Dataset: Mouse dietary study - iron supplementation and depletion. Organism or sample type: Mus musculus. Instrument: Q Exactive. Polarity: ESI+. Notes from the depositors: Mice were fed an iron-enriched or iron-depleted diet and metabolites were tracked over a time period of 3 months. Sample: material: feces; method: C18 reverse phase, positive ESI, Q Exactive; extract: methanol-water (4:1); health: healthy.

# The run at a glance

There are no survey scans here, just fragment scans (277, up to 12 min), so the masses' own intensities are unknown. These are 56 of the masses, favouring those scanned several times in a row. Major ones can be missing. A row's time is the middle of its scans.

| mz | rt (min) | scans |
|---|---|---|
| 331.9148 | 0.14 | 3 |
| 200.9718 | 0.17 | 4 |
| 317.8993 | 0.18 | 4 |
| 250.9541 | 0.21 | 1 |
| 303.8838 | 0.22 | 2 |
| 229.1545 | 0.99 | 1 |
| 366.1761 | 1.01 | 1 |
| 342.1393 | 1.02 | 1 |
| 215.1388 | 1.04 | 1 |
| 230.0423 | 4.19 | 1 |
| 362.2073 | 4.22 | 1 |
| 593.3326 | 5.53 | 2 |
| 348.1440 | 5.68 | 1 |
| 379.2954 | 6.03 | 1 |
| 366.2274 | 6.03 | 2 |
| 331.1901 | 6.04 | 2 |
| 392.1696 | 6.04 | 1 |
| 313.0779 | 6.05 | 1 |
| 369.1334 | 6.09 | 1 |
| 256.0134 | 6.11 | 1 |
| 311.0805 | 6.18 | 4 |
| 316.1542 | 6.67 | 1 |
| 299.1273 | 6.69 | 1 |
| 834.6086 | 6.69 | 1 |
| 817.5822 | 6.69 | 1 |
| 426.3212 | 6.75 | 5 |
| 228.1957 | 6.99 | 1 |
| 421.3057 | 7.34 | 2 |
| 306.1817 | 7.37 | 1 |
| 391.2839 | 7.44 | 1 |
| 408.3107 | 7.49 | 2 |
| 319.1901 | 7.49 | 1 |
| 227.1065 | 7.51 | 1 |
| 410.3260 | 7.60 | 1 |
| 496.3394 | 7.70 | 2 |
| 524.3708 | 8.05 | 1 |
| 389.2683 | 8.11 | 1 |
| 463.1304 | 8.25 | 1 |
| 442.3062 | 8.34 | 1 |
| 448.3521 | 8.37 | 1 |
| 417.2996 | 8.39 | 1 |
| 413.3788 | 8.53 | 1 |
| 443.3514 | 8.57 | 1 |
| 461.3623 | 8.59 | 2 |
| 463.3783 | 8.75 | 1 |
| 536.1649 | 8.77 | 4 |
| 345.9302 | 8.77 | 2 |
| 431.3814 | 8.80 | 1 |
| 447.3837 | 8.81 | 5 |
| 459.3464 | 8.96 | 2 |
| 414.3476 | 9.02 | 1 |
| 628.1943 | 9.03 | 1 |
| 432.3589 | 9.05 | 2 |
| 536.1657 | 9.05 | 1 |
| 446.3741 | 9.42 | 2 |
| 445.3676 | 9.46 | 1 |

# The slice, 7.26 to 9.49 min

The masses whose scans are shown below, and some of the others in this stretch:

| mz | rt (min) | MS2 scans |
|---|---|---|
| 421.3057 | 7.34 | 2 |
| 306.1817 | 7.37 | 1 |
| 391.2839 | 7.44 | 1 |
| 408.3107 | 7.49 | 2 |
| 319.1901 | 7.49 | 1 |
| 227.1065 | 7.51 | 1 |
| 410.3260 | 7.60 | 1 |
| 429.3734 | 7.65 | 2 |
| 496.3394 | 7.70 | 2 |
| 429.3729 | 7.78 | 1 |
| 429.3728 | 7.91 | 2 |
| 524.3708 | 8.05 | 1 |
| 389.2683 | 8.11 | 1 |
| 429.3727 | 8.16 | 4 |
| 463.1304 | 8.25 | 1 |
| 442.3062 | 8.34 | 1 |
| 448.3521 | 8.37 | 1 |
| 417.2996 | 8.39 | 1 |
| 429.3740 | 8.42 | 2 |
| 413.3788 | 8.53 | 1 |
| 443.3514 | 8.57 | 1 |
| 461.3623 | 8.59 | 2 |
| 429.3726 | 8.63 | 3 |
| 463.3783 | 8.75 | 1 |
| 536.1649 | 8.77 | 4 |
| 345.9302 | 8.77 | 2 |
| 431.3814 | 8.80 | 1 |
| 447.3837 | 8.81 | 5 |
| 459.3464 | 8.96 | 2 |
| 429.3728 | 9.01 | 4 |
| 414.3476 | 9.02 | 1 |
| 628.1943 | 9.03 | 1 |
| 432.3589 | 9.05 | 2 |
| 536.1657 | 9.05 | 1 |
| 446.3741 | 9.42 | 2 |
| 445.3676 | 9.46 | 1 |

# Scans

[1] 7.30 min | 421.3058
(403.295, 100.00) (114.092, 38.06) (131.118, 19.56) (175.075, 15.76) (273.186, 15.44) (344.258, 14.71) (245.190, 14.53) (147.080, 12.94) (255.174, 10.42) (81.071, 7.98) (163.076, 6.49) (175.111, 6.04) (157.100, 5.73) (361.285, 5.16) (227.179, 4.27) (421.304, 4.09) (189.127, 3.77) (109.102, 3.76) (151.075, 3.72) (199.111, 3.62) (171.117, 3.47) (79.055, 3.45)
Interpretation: Ion C24H41N2O4+, likely [M+H]+ of C24H40N2O4; structure open.
Annotated peaks:
421.304 = precursor
403.295 = C24H39N2O3+ loss of H2O
361.285 = C22H37N2O2+ loss of C2H4O2
344.258 = C22H34NO2+ loss of C2H7NO2
273.186 = C18H25O2+
245.190 = C17H25O+
227.179 = C17H23+
175.111 = C12H15O+
175.075 = C11H11O2+
163.076 = C10H11O2+
147.080 = C10H11O+
131.118 = C6H15N2O+
114.092 = C6H12NO+
81.071 = C6H9+

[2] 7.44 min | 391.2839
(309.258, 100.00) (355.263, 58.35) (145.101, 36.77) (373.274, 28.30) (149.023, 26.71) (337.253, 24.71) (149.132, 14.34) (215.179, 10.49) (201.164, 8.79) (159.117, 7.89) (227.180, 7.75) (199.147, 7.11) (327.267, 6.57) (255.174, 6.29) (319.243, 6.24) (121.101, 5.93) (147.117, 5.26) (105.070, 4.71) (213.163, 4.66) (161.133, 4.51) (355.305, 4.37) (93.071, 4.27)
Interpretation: C24H38O4, seen as [M+H]+. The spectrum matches 12-Ketolithocholic acid, C12CCC(C(C)CCC(=O)O)C1(C)C(=O)CC1C2CCC2CC(O)CCC21C (MSI level 2). Class: Lipids and lipid-like molecules / Steroids and steroid derivatives.
Annotated peaks:
373.274 = C24H37O3+ loss of H2O
355.263 = C24H35O2+ loss of 2 H2O
337.253 = C24H33O+ loss of 3 H2O
319.243 = C24H31+
309.258 = C23H33+
227.180 = C17H23+
215.179 = C16H23+
201.164 = C15H21+
161.133 = C12H17+
159.117 = C12H15+
149.132 = C11H17+
149.023 = C8H5O3+
147.117 = C11H15+
145.101 = C11H13+
121.101 = C9H13+
105.070 = C8H9+

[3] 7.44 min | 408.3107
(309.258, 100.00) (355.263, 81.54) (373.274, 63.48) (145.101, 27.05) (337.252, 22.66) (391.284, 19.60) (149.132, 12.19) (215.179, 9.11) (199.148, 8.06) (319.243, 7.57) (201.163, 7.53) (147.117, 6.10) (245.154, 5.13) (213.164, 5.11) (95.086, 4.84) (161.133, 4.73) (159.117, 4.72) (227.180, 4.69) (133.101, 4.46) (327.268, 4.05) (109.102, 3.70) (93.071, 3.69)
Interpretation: Appears at about the same time as scan 2, and the two masses fit one molecule, C24H38O4, as [M+H]+ there and [M+NH4]+ here. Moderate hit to 12-Ketolithocholic acid, CC(CCC(=O)O)C1CCC2C3CCC4CC(O)CCC4(C)C3CC(=O)C12C; C24H38O4 as [M+NH4]+. The formula is firmer than the structure. (Lipids and lipid-like molecules > Steroids and steroid derivatives).
Annotated peaks:
391.284 = C24H39O4+ loss of NH3
373.274 = C24H37O3+ loss of H2O + NH3
355.263 = C24H35O2+ loss of 2 H2O + NH3
337.252 = C24H33O+
309.258 = C23H33+
215.179 = C16H23+
213.164 = C16H21+
201.163 = C15H21+
199.148 = C15H19+
161.133 = C12H17+
159.117 = C12H15+
149.132 = C11H17+
147.117 = C11H15+
145.101 = C11H13+
133.101 = C10H13+
109.102 = C8H13+
95.086 = C7H11+
93.071 = C7H9+

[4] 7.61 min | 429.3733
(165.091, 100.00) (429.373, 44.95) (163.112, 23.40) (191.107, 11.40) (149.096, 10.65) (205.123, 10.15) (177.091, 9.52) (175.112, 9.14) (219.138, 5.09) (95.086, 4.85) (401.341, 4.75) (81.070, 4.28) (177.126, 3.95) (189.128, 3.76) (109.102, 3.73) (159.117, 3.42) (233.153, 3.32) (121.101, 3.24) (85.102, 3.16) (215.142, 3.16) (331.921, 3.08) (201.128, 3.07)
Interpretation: Composition C29H49O2+; not identified further. Class: Prenol lipids.
Possible structures (probability):
Cc1c(C)c2c(c(C)c1O)C=CC(C)(CCCC(C)CCCC(C)CCCC(C)C)O2 as [M+H]+ (0.12)
Tocopherylquinone, CC1=C(C)C(=O)C(CCC(C)(O)CCCC(C)CCCC(C)CCCC(C)C)=C(C)C1=O as [M+H-H2O]+ (0.09)
Cc1c(C)c2c(c(C)c1O)CCC(C)(CCCC(C)CCCC(C)CCCC(C)(C)O)O2 as [M+H-H2O]+ (0.04)
13-hydroxy-alpha-tocopherol, Cc1c(C)c2c(c(C)c1O)CCC(C)(CCCC(C)CCCC(C)CCCC(C)CO)O2 as [M+H-H2O]+ (0.03)
something else (0.72)
Annotated peaks:
429.373 = precursor
401.341 = C27H45O2+ loss of C2H4
219.138 = C14H19O2+
205.123 = C13H17O2+
191.107 = C12H15O2+
177.091 = C11H13O2+
175.112 = C12H15O+
165.091 = C10H13O2+
163.112 = C11H15O+
149.096 = C10H13O+
95.086 = C7H11+
81.070 = C6H9+

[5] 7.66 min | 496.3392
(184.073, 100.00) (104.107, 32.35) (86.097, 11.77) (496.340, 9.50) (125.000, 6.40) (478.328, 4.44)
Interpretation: Lipid: LPC 16:0 (C24H50NO7P, [M+H]+).
Annotated peaks:
496.340 = precursor
478.328 = C24H49NO6P+ loss of H2O
184.073 = C5H15NO4P+
125.000 = C2H6O4P+
104.107 = C5H14NO+
86.097 = C5H12N+

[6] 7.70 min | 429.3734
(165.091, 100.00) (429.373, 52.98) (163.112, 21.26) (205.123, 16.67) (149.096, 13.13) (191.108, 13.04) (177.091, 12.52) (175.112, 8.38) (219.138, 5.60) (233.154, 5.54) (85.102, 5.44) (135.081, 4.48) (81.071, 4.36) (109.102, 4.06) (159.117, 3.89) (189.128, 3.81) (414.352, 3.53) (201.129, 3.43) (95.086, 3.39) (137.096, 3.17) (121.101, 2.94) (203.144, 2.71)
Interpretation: Composition C29H49O2+; not identified further. Class: Prenol lipids.
Possible structures (probability):
Cc1c(C)c2c(c(C)c1O)C=CC(C)(CCCC(C)CCCC(C)CCCC(C)C)O2 as [M+H]+ (0.12)
Tocopherylquinone, CC1=C(C)C(=O)C(CCC(C)(O)CCCC(C)CCCC(C)CCCC(C)C)=C(C)C1=O as [M+H-H2O]+ (0.09)
Cc1c(C)c2c(c(C)c1O)CCC(C)(CCCC(C)CCCC(C)CCCC(C)(C)O)O2 as [M+H-H2O]+ (0.04)
13-hydroxy-alpha-tocopherol, Cc1c(C)c2c(c(C)c1O)CCC(C)(CCCC(C)CCCC(C)CCCC(C)CO)O2 as [M+H-H2O]+ (0.03)
something else (0.72)
Annotated peaks:
429.373 = precursor
233.154 = C15H21O2+
219.138 = C14H19O2+
205.123 = C13H17O2+
191.108 = C12H15O2+
177.091 = C11H13O2+
175.112 = C12H15O+
165.091 = C10H13O2+
163.112 = C11H15O+
149.096 = C10H13O+
135.081 = C9H11O+
109.102 = C8H13+
85.102 = C6H13+
81.071 = C6H9+

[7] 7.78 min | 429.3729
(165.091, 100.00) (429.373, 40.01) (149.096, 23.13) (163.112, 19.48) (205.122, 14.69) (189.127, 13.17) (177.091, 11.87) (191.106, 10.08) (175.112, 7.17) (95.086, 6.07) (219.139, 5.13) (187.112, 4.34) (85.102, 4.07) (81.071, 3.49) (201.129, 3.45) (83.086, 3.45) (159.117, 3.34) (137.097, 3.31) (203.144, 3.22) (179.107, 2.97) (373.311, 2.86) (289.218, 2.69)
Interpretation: Composition C29H49O2+; not identified further. Class: Prenol lipids.
Possible structures for C29H48O2 [M+H]+ (probability):
Cc1c(C)c2c(c(C)c1O)CCC(C)(C=CCC(C)CCCC(C)CCCC(C)C)O2 (0.26)
something else (0.74)
Annotated peaks:
429.373 = precursor
219.139 = C14H19O2+
191.106 = C12H15O2+
189.127 = C13H17O+
187.112 = C13H15O+
177.091 = C11H13O2+
175.112 = C12H15O+
165.091 = C10H13O2+
163.112 = C11H15O+
149.096 = C10H13O+
95.086 = C7H11+
85.102 = C6H13+

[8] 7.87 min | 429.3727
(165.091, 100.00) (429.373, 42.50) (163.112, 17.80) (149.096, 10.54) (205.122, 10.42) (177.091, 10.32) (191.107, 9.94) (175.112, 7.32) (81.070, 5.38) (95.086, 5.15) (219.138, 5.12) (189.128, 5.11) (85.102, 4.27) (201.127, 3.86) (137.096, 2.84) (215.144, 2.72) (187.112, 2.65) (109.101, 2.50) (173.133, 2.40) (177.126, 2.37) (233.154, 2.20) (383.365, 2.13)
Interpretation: Composition C29H49O2+; not identified further. Class: Prenol lipids.
Annotated peaks:
429.373 = precursor
219.138 = C14H19O2+
205.122 = C13H17O2+
191.107 = C12H15O2+
189.128 = C13H17O+
177.091 = C11H13O2+
175.112 = C12H15O+
165.091 = C10H13O2+
163.112 = C11H15O+
149.096 = C10H13O+
95.086 = C7H11+
85.102 = C6H13+
81.070 = C6H9+

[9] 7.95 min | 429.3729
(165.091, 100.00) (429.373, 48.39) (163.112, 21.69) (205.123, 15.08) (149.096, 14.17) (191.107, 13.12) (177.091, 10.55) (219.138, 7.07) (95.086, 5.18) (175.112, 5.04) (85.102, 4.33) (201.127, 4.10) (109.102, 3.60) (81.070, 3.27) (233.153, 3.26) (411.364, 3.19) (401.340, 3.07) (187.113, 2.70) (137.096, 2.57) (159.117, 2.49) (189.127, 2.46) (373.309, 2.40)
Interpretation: Composition C29H49O2+; not identified further. Class: Prenol lipids.
Annotated peaks:
429.373 = precursor
219.138 = C14H19O2+
205.123 = C13H17O2+
201.127 = C14H17O+
191.107 = C12H15O2+
177.091 = C11H13O2+
175.112 = C12H15O+
165.091 = C10H13O2+
163.112 = C11H15O+
149.096 = C10H13O+
95.086 = C7H11+
85.102 = C6H13+

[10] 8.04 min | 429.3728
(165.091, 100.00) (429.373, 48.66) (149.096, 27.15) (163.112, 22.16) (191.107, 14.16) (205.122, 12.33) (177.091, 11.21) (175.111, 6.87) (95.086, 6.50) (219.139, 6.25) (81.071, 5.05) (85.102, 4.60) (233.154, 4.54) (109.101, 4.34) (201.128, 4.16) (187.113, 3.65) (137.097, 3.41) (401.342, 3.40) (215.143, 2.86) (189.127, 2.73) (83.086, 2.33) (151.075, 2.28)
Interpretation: Composition C29H49O2+; not identified further. Class: Prenol lipids.
Annotated peaks:
429.373 = precursor
233.154 = C15H21O2+
219.139 = C14H19O2+
205.122 = C13H17O2+
201.128 = C14H17O+
191.107 = C12H15O2+
177.091 = C11H13O2+
175.111 = C12H15O+
165.091 = C10H13O2+
163.112 = C11H15O+
149.096 = C10H13O+
109.101 = C8H13+
95.086 = C7H11+
85.102 = C6H13+
81.071 = C6H9+

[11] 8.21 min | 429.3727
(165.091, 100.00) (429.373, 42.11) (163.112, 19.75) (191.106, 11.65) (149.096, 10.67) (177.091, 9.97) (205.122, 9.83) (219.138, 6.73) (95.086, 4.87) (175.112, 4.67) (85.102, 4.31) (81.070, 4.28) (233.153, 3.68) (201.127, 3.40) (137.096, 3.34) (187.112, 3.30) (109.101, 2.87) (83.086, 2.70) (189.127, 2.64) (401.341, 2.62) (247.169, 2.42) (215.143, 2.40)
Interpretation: Composition C29H49O2+; not identified further. Class: Prenol lipids.
Annotated peaks:
429.373 = precursor
219.138 = C14H19O2+
205.122 = C13H17O2+
191.106 = C12H15O2+
177.091 = C11H13O2+
175.112 = C12H15O+
165.091 = C10H13O2+
163.112 = C11H15O+
149.096 = C10H13O+
95.086 = C7H11+
85.102 = C6H13+
81.070 = C6H9+

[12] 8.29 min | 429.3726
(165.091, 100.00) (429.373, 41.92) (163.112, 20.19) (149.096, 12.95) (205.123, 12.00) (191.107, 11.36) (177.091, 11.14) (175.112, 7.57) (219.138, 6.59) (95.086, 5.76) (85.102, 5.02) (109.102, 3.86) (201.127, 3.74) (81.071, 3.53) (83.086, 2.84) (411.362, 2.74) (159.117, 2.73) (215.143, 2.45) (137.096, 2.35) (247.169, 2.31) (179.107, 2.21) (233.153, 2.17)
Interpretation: Composition C29H49O2+; not identified further. Class: Prenol lipids.
Annotated peaks:
429.373 = precursor
219.138 = C14H19O2+
205.123 = C13H17O2+
191.107 = C12H15O2+
177.091 = C11H13O2+
175.112 = C12H15O+
165.091 = C10H13O2+
163.112 = C11H15O+
149.096 = C10H13O+
95.086 = C7H11+
85.102 = C6H13+

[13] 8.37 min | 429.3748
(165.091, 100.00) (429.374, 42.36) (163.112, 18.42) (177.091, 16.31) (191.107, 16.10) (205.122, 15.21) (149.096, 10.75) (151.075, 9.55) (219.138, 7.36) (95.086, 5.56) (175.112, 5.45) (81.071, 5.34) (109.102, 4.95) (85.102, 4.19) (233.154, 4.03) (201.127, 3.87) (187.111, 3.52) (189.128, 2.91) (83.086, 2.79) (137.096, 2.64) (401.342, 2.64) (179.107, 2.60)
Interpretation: Composition C29H49O2+; not identified further. Class: Prenol lipids.
Possible structures (probability):
Cc1c(C)c2c(c(C)c1O)C=CC(C)(CCCC(C)CCCC(C)CCCC(C)C)O2 as [M+H]+ (0.12)
Tocopherylquinone, CC1=C(C)C(=O)C(CCC(C)(O)CCCC(C)CCCC(C)CCCC(C)C)=C(C)C1=O as [M+H-H2O]+ (0.09)
Cc1c(C)c2c(c(C)c1O)CCC(C)(CCCC(C)CCCC(C)CCCC(C)(C)O)O2 as [M+H-H2O]+ (0.04)
13-hydroxy-alpha-tocopherol, Cc1c(C)c2c(c(C)c1O)CCC(C)(CCCC(C)CCCC(C)CCCC(C)CO)O2 as [M+H-H2O]+ (0.03)
something else (0.72)
Annotated peaks:
429.374 = precursor
233.154 = C15H21O2+
219.138 = C14H19O2+
205.122 = C13H17O2+
191.107 = C12H15O2+
177.091 = C11H13O2+
175.112 = C12H15O+
165.091 = C10H13O2+
163.112 = C11H15O+
151.075 = C9H11O2+
149.096 = C10H13O+
109.102 = C8H13+
95.086 = C7H11+
85.102 = C6H13+
81.071 = C6H9+

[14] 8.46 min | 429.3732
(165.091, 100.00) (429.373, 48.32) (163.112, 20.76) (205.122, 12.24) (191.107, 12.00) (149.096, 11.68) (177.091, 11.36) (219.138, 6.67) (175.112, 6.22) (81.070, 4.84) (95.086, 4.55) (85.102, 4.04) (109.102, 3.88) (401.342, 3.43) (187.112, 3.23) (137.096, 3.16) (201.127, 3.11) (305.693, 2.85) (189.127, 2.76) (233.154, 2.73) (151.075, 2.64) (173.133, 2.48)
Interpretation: Composition C29H49O2+; not identified further. Class: Prenol lipids.
Annotated peaks:
429.373 = precursor
219.138 = C14H19O2+
205.122 = C13H17O2+
191.107 = C12H15O2+
177.091 = C11H13O2+
175.112 = C12H15O+
165.091 = C10H13O2+
163.112 = C11H15O+
149.096 = C10H13O+
95.086 = C7H11+
85.102 = C6H13+
81.070 = C6H9+

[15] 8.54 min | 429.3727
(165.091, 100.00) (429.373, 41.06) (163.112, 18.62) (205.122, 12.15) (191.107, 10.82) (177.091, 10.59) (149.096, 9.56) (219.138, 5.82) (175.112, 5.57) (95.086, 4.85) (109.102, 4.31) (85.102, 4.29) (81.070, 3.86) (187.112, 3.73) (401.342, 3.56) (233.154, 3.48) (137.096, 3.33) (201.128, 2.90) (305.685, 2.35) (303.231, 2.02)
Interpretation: Composition C29H49O2+; not identified further. Class: Prenol lipids.
Annotated peaks:
429.373 = precursor
219.138 = C14H19O2+
205.122 = C13H17O2+
191.107 = C12H15O2+
177.091 = C11H13O2+
175.112 = C12H15O+
165.091 = C10H13O2+
163.112 = C11H15O+
149.096 = C10H13O+
109.102 = C8H13+
95.086 = C7H11+
85.102 = C6H13+

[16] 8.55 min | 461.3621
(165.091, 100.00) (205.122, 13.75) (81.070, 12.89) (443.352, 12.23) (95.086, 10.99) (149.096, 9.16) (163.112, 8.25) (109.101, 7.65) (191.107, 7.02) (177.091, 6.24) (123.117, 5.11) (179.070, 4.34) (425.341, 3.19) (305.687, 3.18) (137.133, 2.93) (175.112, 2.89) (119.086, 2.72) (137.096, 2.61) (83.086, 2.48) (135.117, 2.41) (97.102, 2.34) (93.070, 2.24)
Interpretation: Composition C29H49O4+; not identified further. Class: Prenol lipids.
Annotated peaks:
443.352 = C29H47O3+ loss of H2O
205.122 = C13H17O2+
191.107 = C12H15O2+
179.070 = C10H11O3+
177.091 = C11H13O2+
165.091 = C10H13O2+
163.112 = C11H15O+
149.096 = C10H13O+
123.117 = C9H15+
109.101 = C8H13+
95.086 = C7H11+
81.070 = C6H9+

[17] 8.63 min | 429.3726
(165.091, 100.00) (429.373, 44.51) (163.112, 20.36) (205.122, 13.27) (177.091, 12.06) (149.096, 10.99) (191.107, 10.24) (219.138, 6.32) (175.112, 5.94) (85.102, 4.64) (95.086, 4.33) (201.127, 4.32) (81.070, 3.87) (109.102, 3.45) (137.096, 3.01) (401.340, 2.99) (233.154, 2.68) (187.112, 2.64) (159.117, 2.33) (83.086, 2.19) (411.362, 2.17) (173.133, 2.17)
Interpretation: Composition C29H49O2+; not identified further. Class: Prenol lipids.
Annotated peaks:
429.373 = precursor
219.138 = C14H19O2+
205.122 = C13H17O2+
201.127 = C14H17O+
191.107 = C12H15O2+
177.091 = C11H13O2+
175.112 = C12H15O+
165.091 = C10H13O2+
163.112 = C11H15O+
149.096 = C10H13O+
95.086 = C7H11+
85.102 = C6H13+

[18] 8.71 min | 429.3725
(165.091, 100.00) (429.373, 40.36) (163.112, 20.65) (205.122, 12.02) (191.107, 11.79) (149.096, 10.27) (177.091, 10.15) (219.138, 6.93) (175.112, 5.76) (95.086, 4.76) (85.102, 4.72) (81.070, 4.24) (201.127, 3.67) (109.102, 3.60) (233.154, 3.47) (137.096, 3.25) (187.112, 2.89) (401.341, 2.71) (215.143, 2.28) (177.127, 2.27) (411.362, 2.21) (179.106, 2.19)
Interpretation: Composition C29H49O2+; not identified further. Class: Prenol lipids.
Annotated peaks:
429.373 = precursor
219.138 = C14H19O2+
205.122 = C13H17O2+
191.107 = C12H15O2+
177.091 = C11H13O2+
175.112 = C12H15O+
165.091 = C10H13O2+
163.112 = C11H15O+
149.096 = C10H13O+
95.086 = C7H11+
85.102 = C6H13+
81.070 = C6H9+

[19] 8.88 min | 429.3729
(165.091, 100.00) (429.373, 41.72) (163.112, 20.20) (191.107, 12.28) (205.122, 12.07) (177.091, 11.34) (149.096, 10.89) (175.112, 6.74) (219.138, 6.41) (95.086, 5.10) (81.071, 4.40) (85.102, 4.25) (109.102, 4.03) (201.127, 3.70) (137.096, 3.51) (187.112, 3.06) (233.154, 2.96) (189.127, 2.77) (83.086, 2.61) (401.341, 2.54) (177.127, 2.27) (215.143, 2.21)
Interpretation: Composition C29H49O2+; not identified further. Class: Prenol lipids.
Annotated peaks:
429.373 = precursor
219.138 = C14H19O2+
205.122 = C13H17O2+
191.107 = C12H15O2+
177.091 = C11H13O2+
175.112 = C12H15O+
165.091 = C10H13O2+
163.112 = C11H15O+
149.096 = C10H13O+
109.102 = C8H13+
95.086 = C7H11+
85.102 = C6H13+
81.071 = C6H9+

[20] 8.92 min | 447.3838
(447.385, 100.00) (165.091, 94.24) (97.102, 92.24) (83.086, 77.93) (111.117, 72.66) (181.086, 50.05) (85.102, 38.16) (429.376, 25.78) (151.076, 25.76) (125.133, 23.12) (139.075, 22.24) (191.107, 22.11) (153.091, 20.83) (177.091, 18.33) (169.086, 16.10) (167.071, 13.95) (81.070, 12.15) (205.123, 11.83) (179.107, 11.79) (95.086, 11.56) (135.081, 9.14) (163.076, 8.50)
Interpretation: Composition C29H51O3+; not identified further. Class: Prenol lipids.
Annotated peaks:
447.385 = precursor
205.123 = C13H17O2+
191.107 = C12H15O2+
181.086 = C10H13O3+
179.107 = C11H15O2+
177.091 = C11H13O2+
169.086 = C9H13O3+
167.071 = C9H11O3+
165.091 = C10H13O2+
163.076 = C10H11O2+
153.091 = C9H13O2+
151.076 = C9H11O2+
139.075 = C8H11O2+
135.081 = C9H11O+
125.133 = C9H17+
111.117 = C8H15+
97.102 = C7H13+
95.086 = C7H11+
85.102 = C6H13+
83.086 = C6H11+
81.070 = C6H9+

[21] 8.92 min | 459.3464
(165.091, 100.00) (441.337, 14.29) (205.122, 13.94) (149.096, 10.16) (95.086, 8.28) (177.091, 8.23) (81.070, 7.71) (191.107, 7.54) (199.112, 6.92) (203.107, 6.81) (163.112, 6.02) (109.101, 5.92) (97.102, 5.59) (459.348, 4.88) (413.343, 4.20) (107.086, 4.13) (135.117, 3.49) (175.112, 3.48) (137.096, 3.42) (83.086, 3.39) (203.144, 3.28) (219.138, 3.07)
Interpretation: Composition C29H47O4+; not identified further. Class: Prenol lipids.
Annotated peaks:
459.348 = precursor
441.337 = C29H45O3+ loss of H2O
413.343 = C28H45O2+ loss of CH2O2
205.122 = C13H17O2+
203.107 = C13H15O2+
199.112 = C14H15O+
191.107 = C12H15O2+
177.091 = C11H13O2+
165.091 = C10H13O2+
163.112 = C11H15O+
149.096 = C10H13O+
109.101 = C8H13+
107.086 = C8H11+
97.102 = C7H13+
95.086 = C7H11+
81.070 = C6H9+

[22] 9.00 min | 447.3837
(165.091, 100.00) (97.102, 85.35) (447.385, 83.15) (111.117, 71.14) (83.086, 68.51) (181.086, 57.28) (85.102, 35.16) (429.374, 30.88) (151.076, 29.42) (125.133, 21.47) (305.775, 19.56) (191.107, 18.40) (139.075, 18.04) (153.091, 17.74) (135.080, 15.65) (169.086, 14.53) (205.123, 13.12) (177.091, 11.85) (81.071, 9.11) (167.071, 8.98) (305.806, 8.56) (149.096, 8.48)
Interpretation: Ion formula probably C29H51O3+. Another ion of the same compound would help confirm this.
Annotated peaks:
447.385 = precursor
429.374 = C29H49O2+ loss of H2O
205.123 = C13H17O2+
191.107 = C12H15O2+
181.086 = C10H13O3+
177.091 = C11H13O2+
169.086 = C9H13O3+
167.071 = C9H11O3+
165.091 = C10H13O2+
153.091 = C9H13O2+
151.076 = C9H11O2+
149.096 = C10H13O+
139.075 = C8H11O2+
135.080 = C9H11O+
125.133 = C9H17+
111.117 = C8H15+
97.102 = C7H13+
85.102 = C6H13+
83.086 = C6H11+
81.071 = C6H9+

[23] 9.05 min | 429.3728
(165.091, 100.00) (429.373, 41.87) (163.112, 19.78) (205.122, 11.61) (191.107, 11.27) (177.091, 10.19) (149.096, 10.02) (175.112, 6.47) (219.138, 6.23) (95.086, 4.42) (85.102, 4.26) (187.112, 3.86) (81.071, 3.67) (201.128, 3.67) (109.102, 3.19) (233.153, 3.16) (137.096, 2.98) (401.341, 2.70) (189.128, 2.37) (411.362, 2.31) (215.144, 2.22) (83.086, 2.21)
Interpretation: Composition C29H49O2+; not identified further. Class: Prenol lipids.
Annotated peaks:
429.373 = precursor
219.138 = C14H19O2+
205.122 = C13H17O2+
191.107 = C12H15O2+
177.091 = C11H13O2+
175.112 = C12H15O+
165.091 = C10H13O2+
163.112 = C11H15O+
149.096 = C10H13O+
95.086 = C7H11+
85.102 = C6H13+

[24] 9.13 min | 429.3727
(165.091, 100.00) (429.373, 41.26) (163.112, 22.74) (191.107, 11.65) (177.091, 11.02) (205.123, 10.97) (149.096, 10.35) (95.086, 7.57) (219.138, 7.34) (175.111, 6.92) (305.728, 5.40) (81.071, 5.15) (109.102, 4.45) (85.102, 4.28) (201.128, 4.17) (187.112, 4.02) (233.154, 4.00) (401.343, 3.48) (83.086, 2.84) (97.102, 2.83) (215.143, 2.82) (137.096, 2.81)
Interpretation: Composition C29H49O2+; not identified further. Class: Prenol lipids.
Annotated peaks:
429.373 = precursor
233.154 = C15H21O2+
219.138 = C14H19O2+
205.123 = C13H17O2+
201.128 = C14H17O+
191.107 = C12H15O2+
187.112 = C13H15O+
177.091 = C11H13O2+
175.111 = C12H15O+
165.091 = C10H13O2+
163.112 = C11H15O+
149.096 = C10H13O+
109.102 = C8H13+
95.086 = C7H11+
85.102 = C6H13+
81.071 = C6H9+

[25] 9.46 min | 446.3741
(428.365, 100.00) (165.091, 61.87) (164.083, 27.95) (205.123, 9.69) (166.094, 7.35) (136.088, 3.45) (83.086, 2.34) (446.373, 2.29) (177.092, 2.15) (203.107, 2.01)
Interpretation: Formula C27H47N3O2 ([M+H]+), rings plus double bonds: 6. No structure assigned.
Annotated peaks:
446.373 = precursor
428.365 = C27H46N3O+ loss of H2O
205.123 = C13H17O2+
165.091 = C10H13O2+
164.083 = C10H12O2+•

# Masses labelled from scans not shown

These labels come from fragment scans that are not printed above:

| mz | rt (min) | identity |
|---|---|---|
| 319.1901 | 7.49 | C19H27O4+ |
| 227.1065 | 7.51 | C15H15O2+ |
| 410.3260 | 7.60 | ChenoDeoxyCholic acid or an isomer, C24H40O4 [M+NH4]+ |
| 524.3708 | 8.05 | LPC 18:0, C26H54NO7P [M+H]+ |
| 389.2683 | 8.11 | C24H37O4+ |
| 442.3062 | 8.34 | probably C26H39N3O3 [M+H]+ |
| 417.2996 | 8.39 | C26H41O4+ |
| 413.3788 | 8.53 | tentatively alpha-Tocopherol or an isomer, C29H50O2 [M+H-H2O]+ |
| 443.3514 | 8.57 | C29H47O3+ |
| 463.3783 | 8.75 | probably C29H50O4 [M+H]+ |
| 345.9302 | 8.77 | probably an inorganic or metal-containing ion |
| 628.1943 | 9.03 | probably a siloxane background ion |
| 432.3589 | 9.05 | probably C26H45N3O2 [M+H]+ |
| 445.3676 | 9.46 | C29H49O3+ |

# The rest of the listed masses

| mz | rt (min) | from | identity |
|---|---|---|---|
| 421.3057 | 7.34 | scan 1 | probably C24H40N2O4 [M+H]+ |
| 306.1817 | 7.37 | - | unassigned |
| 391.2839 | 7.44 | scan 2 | putatively 12-Ketolithocholic acid, C24H38O4 [M+H]+ |
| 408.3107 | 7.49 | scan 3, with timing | probably [M+NH4]+ of the molecule that gives 391.2839 (putatively 12-Ketolithocholic acid) |
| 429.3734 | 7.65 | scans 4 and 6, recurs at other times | C29H49O2+ (perhaps background, or a peak's tail) |
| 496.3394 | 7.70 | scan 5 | LPC 16:0, C24H50NO7P [M+H]+ |
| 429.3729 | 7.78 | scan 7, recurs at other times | C29H49O2+ (perhaps background, or a peak's tail) |
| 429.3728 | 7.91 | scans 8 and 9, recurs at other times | C29H49O2+ (perhaps background, or a peak's tail) |
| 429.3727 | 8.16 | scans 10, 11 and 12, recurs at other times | C29H49O2+ (perhaps background, or a peak's tail) |
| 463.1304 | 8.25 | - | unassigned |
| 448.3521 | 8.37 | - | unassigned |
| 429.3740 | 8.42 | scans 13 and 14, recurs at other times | C29H49O2+ (perhaps background, or a peak's tail) |
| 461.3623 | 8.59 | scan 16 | C29H49O4+ |
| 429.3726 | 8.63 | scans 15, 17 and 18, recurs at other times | C29H49O2+ (perhaps background, or a peak's tail) |
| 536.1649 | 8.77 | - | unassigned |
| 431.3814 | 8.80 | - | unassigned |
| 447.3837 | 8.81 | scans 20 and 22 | C29H51O3+ |
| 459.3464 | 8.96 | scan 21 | C29H47O4+ |
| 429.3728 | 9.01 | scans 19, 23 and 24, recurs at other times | C29H49O2+ (perhaps background, or a peak's tail) |
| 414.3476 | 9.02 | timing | probably [M+H-H2O]+ of the molecule that gives 432.3589 (C26H45N3O2) |
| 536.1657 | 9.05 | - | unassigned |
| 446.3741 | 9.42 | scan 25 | probably C27H47N3O2 [M+H]+ |

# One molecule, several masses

- At 7.44 min, 2 masses probably come from one molecule, putatively 12-Ketolithocholic acid (C24H38O4): 391.2839 [M+H]+ and 408.3107 [M+NH4]+.
- At 9.05 min, 2 masses probably come from one molecule, C26H45N3O2: 432.3589 [M+H]+ and 414.3476 [M+H-H2O]+.